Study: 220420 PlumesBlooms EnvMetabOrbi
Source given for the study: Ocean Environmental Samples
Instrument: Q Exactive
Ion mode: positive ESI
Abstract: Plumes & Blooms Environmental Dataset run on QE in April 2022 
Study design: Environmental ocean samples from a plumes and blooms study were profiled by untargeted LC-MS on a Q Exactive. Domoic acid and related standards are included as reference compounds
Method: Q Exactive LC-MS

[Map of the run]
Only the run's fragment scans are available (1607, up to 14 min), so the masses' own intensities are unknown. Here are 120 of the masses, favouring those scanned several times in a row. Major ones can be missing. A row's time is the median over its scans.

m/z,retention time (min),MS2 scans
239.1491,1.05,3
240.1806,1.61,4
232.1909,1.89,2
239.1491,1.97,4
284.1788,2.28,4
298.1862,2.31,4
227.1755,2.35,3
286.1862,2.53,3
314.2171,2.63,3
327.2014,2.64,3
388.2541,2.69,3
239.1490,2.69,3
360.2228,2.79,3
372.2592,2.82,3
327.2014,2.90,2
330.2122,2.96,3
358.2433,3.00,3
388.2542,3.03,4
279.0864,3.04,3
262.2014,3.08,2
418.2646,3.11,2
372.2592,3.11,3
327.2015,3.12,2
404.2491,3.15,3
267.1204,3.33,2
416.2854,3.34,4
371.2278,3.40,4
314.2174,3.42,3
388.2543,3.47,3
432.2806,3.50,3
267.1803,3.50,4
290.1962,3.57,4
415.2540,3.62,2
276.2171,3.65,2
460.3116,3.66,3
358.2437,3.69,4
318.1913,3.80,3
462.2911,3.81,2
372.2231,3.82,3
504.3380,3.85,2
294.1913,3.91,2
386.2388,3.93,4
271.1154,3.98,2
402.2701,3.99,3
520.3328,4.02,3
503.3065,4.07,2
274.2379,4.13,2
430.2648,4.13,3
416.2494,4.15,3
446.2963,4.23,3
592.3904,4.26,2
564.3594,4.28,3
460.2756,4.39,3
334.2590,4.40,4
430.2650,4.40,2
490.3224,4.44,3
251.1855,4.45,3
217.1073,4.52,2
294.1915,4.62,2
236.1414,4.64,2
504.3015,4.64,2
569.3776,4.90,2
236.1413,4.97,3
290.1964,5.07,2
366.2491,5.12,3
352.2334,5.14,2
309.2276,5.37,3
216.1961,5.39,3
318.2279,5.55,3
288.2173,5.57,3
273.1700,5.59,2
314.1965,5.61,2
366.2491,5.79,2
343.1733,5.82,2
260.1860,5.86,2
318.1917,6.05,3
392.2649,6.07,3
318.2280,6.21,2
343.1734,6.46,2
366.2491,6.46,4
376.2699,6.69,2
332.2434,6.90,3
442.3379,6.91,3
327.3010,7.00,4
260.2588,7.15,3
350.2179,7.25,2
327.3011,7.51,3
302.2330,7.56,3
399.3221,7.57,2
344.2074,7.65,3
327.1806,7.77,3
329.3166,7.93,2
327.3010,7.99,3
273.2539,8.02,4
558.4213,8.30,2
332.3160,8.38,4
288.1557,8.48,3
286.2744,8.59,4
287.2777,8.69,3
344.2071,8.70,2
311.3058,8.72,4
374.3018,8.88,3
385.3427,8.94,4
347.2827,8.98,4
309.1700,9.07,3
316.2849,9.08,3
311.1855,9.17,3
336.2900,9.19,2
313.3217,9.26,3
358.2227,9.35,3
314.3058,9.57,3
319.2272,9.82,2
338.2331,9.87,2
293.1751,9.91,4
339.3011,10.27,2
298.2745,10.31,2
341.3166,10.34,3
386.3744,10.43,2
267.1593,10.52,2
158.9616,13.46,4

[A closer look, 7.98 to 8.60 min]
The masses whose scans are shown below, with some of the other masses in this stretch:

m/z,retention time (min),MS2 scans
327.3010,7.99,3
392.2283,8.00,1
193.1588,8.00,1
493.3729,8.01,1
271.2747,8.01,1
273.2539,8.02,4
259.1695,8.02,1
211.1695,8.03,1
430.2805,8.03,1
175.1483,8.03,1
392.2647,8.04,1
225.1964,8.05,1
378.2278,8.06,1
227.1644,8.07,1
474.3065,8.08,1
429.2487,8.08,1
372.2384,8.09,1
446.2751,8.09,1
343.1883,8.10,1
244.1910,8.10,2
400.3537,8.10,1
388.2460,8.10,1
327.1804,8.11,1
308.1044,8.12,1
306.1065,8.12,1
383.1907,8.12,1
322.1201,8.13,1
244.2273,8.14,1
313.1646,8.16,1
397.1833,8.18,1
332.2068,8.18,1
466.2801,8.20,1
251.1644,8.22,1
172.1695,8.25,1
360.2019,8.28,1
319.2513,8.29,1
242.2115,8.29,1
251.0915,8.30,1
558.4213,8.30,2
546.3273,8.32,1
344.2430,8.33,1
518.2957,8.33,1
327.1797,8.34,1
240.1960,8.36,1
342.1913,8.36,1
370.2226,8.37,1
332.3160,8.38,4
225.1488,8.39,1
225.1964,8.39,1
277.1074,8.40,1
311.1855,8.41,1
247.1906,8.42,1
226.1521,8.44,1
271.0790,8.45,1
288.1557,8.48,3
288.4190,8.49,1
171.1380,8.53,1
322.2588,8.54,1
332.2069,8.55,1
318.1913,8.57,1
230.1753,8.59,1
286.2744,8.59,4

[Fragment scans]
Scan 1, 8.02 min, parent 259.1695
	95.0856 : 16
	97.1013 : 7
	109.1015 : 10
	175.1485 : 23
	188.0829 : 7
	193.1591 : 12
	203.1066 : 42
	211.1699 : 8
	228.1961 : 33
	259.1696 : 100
Ion formula C17H23O2+; adduct and structure open.
Peak assignments: 259.1696: C17H23O2+ (precursor) | 203.1066: C13H15O2+ (C4H8 lost) | 193.1591: C13H21O+ (C4H2O lost) | 188.0829: C12H12O2+• | 175.1485: C13H19+ (C4H4O2 lost) | 109.1015: C8H13+ | 97.1013: C7H13+ | 95.0856: C7H11+

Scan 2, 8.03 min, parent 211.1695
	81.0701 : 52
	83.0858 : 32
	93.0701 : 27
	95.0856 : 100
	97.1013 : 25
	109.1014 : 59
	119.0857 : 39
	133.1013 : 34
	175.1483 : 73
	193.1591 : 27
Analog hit: 3-hydroxylauric acid | CCCCCCCCCC(O)CC(=O)O | [M+H-H2O]+ | delta +12.0000 | +C. That gives C13H23O2+. The link is tentative.
Peak assignments: 193.1591: C13H21O+ (H2O lost) | 175.1483: C13H19+ (2 H2O lost) | 133.1013: C10H13+ | 109.1014: C8H13+ | 97.1013: C7H13+ | 95.0856: C7H11+ | 93.0701: C7H9+ | 83.0858: C6H11+ | 81.0701: C6H9+

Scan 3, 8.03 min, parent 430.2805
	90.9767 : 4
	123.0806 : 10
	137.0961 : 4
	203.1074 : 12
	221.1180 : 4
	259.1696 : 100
Tentative composition C22H40NO7+. The call may need more than this one scan. Much of the strong signal is not assigned to this ion.

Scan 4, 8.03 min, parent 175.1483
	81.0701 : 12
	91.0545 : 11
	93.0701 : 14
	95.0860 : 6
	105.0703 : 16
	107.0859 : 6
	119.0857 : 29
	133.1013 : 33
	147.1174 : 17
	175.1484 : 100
Ion formula C13H19+; adduct and structure open.
Peak assignments: 175.1484: C13H19+ (precursor) | 147.1174: C11H15+ (C2H4 lost) | 133.1013: C10H13+ (C3H6 lost) | 119.0857: C9H11+ (C4H8 lost) | 107.0859: C8H11+ (C5H8 lost) | 105.0703: C8H9+ (C5H10 lost) | 95.0860: C7H11+ (C6H8 lost) | 93.0701: C7H9+ (C6H10 lost) | 91.0545: C7H7+ (C6H12 lost) | 81.0701: C6H9+ (C7H10 lost)

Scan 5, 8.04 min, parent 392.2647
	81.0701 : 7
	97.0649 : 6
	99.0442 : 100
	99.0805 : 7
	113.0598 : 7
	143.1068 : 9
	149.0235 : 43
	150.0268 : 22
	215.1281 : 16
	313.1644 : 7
By mass alone: 143.1068 C8H15O2+, 113.0598 C6H9O2+, 99.0805 C6H11O+, 99.0442 C5H7O2+, 97.0649 C6H9O+, 81.0701 C6H9+. No formula scored well. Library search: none.

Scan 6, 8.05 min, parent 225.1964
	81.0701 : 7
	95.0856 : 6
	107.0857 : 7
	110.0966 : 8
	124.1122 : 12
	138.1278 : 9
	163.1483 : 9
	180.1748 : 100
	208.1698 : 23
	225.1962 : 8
C13H25N2O+; most likely C13H24N2O as [M+H]+. No structure assigned.
Peak assignments: 225.1962: C13H25N2O+ (precursor) | 208.1698: C13H22NO+ (NH3 lost) | 180.1748: C12H22N+ (CH3NO lost) | 163.1483: C12H19+ (CH6N2O lost) | 138.1278: C9H16N+ (C4H9NO lost) | 124.1122: C8H14N+ | 110.0966: C7H12N+ | 107.0857: C8H11+ | 95.0856: C7H11+ | 81.0701: C6H9+

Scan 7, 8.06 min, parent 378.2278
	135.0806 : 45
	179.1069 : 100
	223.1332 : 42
Ion formula C21H32NO5+; adduct and structure open. Likely class: Benzene and substituted derivatives.
Peak assignments: 223.1332: C13H19O3+ | 179.1069: C11H15O2+ | 135.0806: C9H11O+

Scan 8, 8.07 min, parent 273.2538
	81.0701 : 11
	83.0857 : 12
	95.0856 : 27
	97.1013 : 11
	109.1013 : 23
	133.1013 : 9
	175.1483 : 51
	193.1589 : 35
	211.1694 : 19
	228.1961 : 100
Precursor loses C2H7N to 228.1961. By mass alone: 109.1013 C8H13+, 97.1013 C7H13+, 95.0856 C7H11+, 83.0857 C6H11+, 81.0701 C6H9+. Formula candidates: C15H33N2O2+ 0.09. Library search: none.

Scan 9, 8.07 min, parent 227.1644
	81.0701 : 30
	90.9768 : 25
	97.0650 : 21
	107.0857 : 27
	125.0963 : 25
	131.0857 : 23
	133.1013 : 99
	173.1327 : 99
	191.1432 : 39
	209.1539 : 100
Ion formula C13H23O3+; adduct and structure open.
Peak assignments: 209.1539: C13H21O2+ (H2O lost) | 191.1432: C13H19O+ (2 H2O lost) | 173.1327: C13H17+ (3 H2O lost) | 133.1013: C10H13+ | 131.0857: C10H11+ | 125.0963: C8H13O+ | 107.0857: C8H11+ | 97.0650: C6H9O+ | 81.0701: C6H9+

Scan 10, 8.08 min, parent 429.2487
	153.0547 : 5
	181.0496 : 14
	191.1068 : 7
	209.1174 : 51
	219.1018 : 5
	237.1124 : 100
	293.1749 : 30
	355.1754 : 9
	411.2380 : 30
Ion formula C22H37O8+; adduct and structure open.
Peak assignments: 411.2380: C22H35O7+ (H2O lost) | 355.1754: C18H27O7+ (C4H10O lost) | 293.1749: C17H25O4+ | 237.1124: C13H17O4+ | 219.1018: C13H15O3+ | 209.1174: C12H17O3+ | 191.1068: C12H15O2+ | 181.0496: C9H9O4+ | 153.0547: C8H9O3+

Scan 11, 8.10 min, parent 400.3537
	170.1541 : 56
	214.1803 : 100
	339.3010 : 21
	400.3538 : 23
C22H46N3O3+; most likely C22H45N3O3 as [M+H]+. No structure assigned. Likely class: Fatty Acyls.
Peak assignments: 400.3538: C22H46N3O3+ (precursor) | 339.3010: C20H39N2O2+ (C2H7NO lost) | 214.1803: C12H24NO2+ | 170.1541: C10H20NO+
Candidates for C22H45N3O3 [M+H]+, with the chance of each: 0.21 CCCCCCCC(=O)NCCN(CCO)CCNC(=O)CCCCCCC | 0.03 CCCCCCCC(=O)NCCNCCN(CCO)C(=O)CCCCCCC (in silico) | 0.76 not listed

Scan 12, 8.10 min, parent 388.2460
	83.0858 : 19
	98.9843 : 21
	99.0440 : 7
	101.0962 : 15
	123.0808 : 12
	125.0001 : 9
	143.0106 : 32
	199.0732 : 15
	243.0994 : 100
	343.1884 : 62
C16H39NO7P+; most likely C16H35O7P as [M+NH4]+. No structure assigned.
Peak assignments: 343.1884: C14H32O7P+ (C2H7N lost) | 243.0994: C8H20O6P+ | 199.0732: C6H16O5P+ | 143.0106: C2H8O5P+ | 125.0001: C2H6O4P+ | 123.0808: C8H11O+ | 101.0962: C6H13O+ | 99.0440: C5H7O2+ | 98.9843: H4O4P+ | 83.0858: C6H11+
Candidates for C16H35O7P [M+NH4]+, with the chance of each: 0.10 CCCCOCCOP(=O)(OCCOCC)OCCOCCCC (in silico) | 0.90 not listed

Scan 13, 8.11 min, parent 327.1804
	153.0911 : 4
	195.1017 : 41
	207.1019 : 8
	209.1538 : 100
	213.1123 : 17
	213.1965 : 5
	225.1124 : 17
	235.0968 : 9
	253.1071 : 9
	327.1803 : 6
Tentative composition C17H27O6+.
Peak assignments: 327.1803: C17H27O6+ (precursor) | 253.1071: C13H17O5+ (C4H10O lost) | 225.1124: C12H17O4+ | 213.1123: C11H17O4+ | 209.1538: C13H21O2+ | 207.1019: C12H15O3+ | 195.1017: C11H15O3+ | 153.0911: C9H13O2+

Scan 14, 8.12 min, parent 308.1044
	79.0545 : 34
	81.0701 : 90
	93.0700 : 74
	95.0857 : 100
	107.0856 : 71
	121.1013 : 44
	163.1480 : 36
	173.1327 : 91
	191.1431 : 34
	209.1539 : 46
Formula candidates: C15H19NO4P+ 0.77. Assuming C15H19NO4P+: assigned ions: 191.1431 C13H19O+, 173.1327 C13H17+, 163.1480 C12H19+, 121.1013 C9H13+, 107.0856 C8H11+, 95.0857 C7H11+, 93.0700 C7H9+, 81.0701 C6H9+, 79.0545 C6H7+. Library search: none.

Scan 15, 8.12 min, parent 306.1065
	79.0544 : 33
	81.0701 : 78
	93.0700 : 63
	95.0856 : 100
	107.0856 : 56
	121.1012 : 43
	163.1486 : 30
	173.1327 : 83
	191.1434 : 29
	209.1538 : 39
C13H25BrNO2+; most likely C13H21BrO2 as [M+NH4]+. No structure assigned.
Peak assignments: 163.1486: C12H19+ | 121.1012: C9H13+ | 107.0856: C8H11+ | 95.0856: C7H11+ | 93.0700: C7H9+ | 81.0701: C6H9+ | 79.0544: C6H7+

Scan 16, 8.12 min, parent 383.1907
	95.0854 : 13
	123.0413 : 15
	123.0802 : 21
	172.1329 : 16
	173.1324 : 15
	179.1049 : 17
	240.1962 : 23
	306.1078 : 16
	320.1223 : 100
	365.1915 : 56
By mass alone: 173.1324 C13H17+, 95.0854 C7H11+. No formula scored well. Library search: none.

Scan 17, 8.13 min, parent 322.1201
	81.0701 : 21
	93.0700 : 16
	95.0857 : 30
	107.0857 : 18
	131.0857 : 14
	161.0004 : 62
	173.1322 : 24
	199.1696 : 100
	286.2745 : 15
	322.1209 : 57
By mass alone: 173.1322 C13H17+, 131.0857 C10H11+, 107.0857 C8H11+, 95.0857 C7H11+, 93.0700 C7H9+, 81.0701 C6H9+. No formula scored well. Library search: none.

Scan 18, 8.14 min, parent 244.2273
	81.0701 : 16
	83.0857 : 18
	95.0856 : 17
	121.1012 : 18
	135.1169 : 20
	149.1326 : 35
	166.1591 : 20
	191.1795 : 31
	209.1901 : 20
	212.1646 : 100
Ion formula C14H30NO2+; adduct and structure open.
Peak assignments: 209.1901: C14H25O+ (H2O + NH3 lost) | 191.1795: C14H23+ (2 H2O + NH3 lost) | 166.1591: C11H20N+ | 149.1326: C11H17+ | 121.1012: C9H13+ | 95.0856: C7H11+ | 83.0857: C6H11+ | 81.0701: C6H9+

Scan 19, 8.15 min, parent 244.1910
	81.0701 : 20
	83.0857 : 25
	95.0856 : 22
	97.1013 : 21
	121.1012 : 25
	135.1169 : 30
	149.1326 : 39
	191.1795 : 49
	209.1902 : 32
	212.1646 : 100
C13H26NO3+; most likely C13H25NO3 as [M+H]+. No structure assigned.
Peak assignments: 212.1646: C12H22NO2+ (CH4O lost) | 149.1326: C11H17+ | 135.1169: C10H15+ | 121.1012: C9H13+ | 97.1013: C7H13+ | 95.0856: C7H11+ | 83.0857: C6H11+ | 81.0701: C6H9+

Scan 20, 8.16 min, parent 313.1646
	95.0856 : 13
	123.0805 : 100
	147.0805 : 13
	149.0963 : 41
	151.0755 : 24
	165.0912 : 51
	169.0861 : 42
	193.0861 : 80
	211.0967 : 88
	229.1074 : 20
Ion formula C16H25O6+; adduct and structure open.
Peak assignments: 229.1074: C11H17O5+ (C5H8O lost) | 211.0967: C11H15O4+ | 193.0861: C11H13O3+ | 169.0861: C9H13O3+ | 165.0912: C10H13O2+ | 151.0755: C9H11O2+ | 149.0963: C10H13O+ | 147.0805: C10H11O+ | 123.0805: C8H11O+ | 95.0856: C7H11+

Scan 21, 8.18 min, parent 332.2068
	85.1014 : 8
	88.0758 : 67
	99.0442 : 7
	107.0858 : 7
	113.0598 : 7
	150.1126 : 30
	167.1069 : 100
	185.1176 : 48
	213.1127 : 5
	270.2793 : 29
Tentative composition C16H30NO6+.
Peak assignments: 213.1127: C11H17O4+ | 185.1176: C10H17O3+ | 167.1069: C10H15O2+ | 150.1126: C6H16NO3+ | 113.0598: C6H9O2+ | 107.0858: C8H11+ | 99.0442: C5H7O2+ | 88.0758: C4H10NO+ | 85.1014: C6H13+

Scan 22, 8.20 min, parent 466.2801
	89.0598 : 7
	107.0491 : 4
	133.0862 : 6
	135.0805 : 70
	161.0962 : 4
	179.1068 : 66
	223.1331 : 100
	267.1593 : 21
Ion formula C25H40NO7+; adduct and structure open.
Peak assignments: 267.1593: C15H23O4+ | 223.1331: C13H19O3+ | 179.1068: C11H15O2+ | 161.0962: C11H13O+ | 135.0805: C9H11O+ | 107.0491: C7H7O+

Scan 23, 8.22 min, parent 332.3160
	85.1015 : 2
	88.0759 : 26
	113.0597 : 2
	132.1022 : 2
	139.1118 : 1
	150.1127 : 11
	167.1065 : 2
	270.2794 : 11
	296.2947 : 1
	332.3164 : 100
Ion formula C19H42NO3+; adduct and structure open.
Peak assignments: 332.3164: C19H42NO3+ (precursor) | 296.2947: C19H38NO+ (2 H2O lost) | 270.2794: C17H36NO+ (C2H6O2 lost) | 150.1127: C6H16NO3+ | 139.1118: C9H15O+ | 132.1022: C6H14NO2+ | 113.0597: C6H9O2+ | 88.0759: C4H10NO+ | 85.1015: C6H13+

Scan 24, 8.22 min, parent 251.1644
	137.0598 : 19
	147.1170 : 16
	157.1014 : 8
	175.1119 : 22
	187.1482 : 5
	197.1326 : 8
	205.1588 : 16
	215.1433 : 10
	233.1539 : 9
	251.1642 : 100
C15H23O3+; most likely C15H22O3 as [M+H]+. No structure assigned.
Peak assignments: 251.1642: C15H23O3+ (precursor) | 233.1539: C15H21O2+ (H2O lost) | 215.1433: C15H19O+ (2 H2O lost) | 205.1588: C14H21O+ (CH2O2 lost) | 197.1326: C15H17+ (3 H2O lost) | 187.1482: C14H19+ (CH2O2 + H2O lost) | 175.1119: C12H15O+ (C3H8O2 lost) | 157.1014: C12H13+ | 147.1170: C11H15+ | 137.0598: C8H9O2+

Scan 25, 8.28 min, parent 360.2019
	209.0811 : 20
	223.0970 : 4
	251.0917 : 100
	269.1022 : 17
Ion formula C17H30NO7+; adduct and structure open. A better scan would help confirm this. Much of the strong signal is not assigned to this ion.

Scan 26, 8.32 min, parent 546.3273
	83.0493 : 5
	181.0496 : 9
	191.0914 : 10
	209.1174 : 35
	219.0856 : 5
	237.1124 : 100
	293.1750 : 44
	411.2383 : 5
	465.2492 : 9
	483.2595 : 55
Tentative composition C27H48NO10+.
Peak assignments: 483.2595: C25H39O9+ | 465.2492: C25H37O8+ | 411.2383: C22H35O7+ | 293.1750: C17H25O4+ | 237.1124: C13H17O4+ | 209.1174: C12H17O3+ | 191.0914: C8H15O5+ | 181.0496: C9H9O4+ | 83.0493: C5H7O+

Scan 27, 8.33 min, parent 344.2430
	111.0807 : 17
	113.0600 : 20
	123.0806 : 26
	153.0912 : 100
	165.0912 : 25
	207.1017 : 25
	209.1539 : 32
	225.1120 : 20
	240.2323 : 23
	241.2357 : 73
Ion formula C18H34NO5+; adduct and structure open. A better scan would help confirm this.
Peak assignments: 240.2323: C15H30NO+ | 209.1539: C13H21O2+ | 165.0912: C10H13O2+ | 153.0912: C9H13O2+ | 123.0806: C8H11O+ | 113.0600: C6H9O2+ | 111.0807: C7H11O+

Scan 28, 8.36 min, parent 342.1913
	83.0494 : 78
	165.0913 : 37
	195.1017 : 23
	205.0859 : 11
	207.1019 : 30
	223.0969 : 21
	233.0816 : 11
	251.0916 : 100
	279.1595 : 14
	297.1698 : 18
C17H28NO6+; most likely C17H24O6 as [M+NH4]+. No structure assigned.
Peak assignments: 297.1698: C16H25O5+ (CH3NO lost) | 279.1595: C16H23O4+ (CH5NO2 lost) | 223.0969: C12H15O4+ | 207.1019: C12H15O3+ | 195.1017: C11H15O3+ | 165.0913: C10H13O2+ | 83.0494: C5H7O+

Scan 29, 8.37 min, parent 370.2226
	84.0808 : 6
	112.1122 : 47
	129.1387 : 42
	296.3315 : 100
Ion formula C19H32NO6+; adduct and structure open. A better scan would help confirm this. Much of the strong signal is not assigned to this ion.

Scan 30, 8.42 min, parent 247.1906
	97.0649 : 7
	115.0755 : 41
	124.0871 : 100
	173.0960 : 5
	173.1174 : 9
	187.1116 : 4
By mass alone: 173.1174 C9H17O3+, 124.0871 C6H10N3+, 115.0755 C6H11O2+. No formula scored well. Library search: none.

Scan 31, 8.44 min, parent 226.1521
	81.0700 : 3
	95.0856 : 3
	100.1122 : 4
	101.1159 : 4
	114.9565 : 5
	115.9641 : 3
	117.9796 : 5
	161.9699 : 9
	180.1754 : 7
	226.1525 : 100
Ion formula C13H21O3+; adduct and structure open. What was isolated is the M+1 isotope of that ion.

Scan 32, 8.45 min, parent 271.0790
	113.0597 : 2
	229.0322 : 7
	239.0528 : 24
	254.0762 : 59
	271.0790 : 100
Tentative composition C16H15O2S+.
Peak assignments: 271.0790: C16H15O2S+ (precursor) | 254.0762: C16H14OS+• | 239.0528: C15H11OS+ (CH4O lost) | 229.0322: C13H9O2S+ (C3H6 lost) | 113.0597: C6H9O2+

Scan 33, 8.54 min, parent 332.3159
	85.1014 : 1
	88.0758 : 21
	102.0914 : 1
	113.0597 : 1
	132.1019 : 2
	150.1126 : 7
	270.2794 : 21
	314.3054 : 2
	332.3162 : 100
C19H42NO3+; most likely C19H41NO3 as [M+H]+. No structure assigned.
Peak assignments: 332.3162: C19H42NO3+ (precursor) | 314.3054: C19H40NO2+ (H2O lost) | 270.2794: C17H36NO+ (C2H6O2 lost) | 150.1126: C6H16NO3+ | 132.1019: C6H14NO2+ | 113.0597: C6H9O2+ | 102.0914: C5H12NO+ | 88.0758: C4H10NO+ | 85.1014: C6H13+
Candidates, with the chance of each: 0.19 CCCCCCCCCCCCCN(CCO)CCOCCO as [M+H]+ (in silico) | 0.08 tris(2-hydroxyethyl)-tridecylazanium, CCCCCCCCCCCCC[N+](CCO)(CCO)CCO as [M]+ | 0.73 not listed

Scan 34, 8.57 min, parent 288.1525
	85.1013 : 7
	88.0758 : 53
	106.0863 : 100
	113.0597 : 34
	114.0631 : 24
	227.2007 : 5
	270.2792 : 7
By mass alone: 106.0863 C4H12NO2+, 88.0758 C4H10NO+, 85.1013 C6H13+. No formula scored well. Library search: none.

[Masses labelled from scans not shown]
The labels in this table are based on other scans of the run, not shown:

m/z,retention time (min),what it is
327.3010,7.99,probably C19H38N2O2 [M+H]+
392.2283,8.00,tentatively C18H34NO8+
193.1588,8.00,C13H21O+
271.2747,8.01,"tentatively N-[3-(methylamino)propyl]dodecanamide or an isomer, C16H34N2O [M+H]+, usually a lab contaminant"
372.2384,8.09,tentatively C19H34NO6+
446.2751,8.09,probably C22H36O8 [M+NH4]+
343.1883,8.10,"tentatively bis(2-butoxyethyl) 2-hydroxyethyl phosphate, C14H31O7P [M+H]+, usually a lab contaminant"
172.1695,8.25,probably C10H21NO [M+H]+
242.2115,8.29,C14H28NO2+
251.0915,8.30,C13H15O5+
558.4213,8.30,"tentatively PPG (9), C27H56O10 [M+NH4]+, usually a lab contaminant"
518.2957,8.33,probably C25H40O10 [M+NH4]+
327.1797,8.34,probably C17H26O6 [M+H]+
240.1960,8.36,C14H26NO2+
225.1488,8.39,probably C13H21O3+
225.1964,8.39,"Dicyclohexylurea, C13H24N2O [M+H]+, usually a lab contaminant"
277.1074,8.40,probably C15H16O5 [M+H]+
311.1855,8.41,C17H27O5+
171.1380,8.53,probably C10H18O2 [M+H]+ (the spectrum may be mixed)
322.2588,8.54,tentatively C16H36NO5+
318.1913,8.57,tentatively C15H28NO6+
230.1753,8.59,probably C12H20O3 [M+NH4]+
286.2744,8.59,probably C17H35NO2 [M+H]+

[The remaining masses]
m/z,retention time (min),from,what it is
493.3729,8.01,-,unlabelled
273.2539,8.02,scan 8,unlabelled
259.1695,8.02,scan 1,C17H23O2+
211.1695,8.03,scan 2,C13H23O2+
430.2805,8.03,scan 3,tentatively C22H40NO7+ (the spectrum may be mixed)
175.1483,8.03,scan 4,C13H19+
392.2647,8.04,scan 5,unlabelled
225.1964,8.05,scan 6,probably C13H24N2O [M+H]+
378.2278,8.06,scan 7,C21H32NO5+
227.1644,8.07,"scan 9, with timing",probably [M+H-NH3]+ of the molecule that gives 244.1910 (C13H25NO3)
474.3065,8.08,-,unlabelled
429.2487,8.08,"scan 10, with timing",probably [M+H]+ of the molecule that gives 446.2751 (C22H36O8)
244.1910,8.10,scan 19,probably C13H25NO3 [M+H]+
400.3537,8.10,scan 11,probably C22H45N3O3 [M+H]+
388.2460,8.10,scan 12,probably C16H35O7P [M+NH4]+
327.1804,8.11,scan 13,tentatively C17H27O6+
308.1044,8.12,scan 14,unlabelled
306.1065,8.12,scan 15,probably C13H21BrO2 [M+NH4]+
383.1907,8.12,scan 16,unlabelled
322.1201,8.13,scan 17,unlabelled
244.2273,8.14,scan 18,C14H30NO2+
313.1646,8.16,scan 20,C16H25O6+
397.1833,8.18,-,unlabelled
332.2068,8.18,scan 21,tentatively C16H30NO6+
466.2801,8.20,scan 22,C25H40NO7+
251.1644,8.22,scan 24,probably C15H22O3 [M+H]+
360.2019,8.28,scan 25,probably C17H30NO7+ (the spectrum may be mixed)
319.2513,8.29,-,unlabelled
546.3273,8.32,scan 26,tentatively C27H48NO10+
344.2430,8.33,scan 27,probably C18H34NO5+
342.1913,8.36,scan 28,probably C17H24O6 [M+NH4]+
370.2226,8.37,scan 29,probably C19H32NO6+ (the spectrum may be mixed)
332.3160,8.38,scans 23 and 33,probably C19H41NO3 [M+H]+
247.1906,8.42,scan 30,unlabelled
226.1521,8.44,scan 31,perhaps an isotope peak of C13H21O3+
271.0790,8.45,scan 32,tentatively C16H15O2S+
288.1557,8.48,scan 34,unlabelled
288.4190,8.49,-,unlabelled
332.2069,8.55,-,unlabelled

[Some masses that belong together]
- At 8.09 min, 2 masses probably come from one molecule, C22H36O8: 446.2751 [M+NH4]+ and 429.2487 [M+H]+.
- At 8.10 min, 2 masses probably come from one molecule, C13H25NO3: 244.1910 [M+H]+ and 227.1644 [M+H-NH3]+.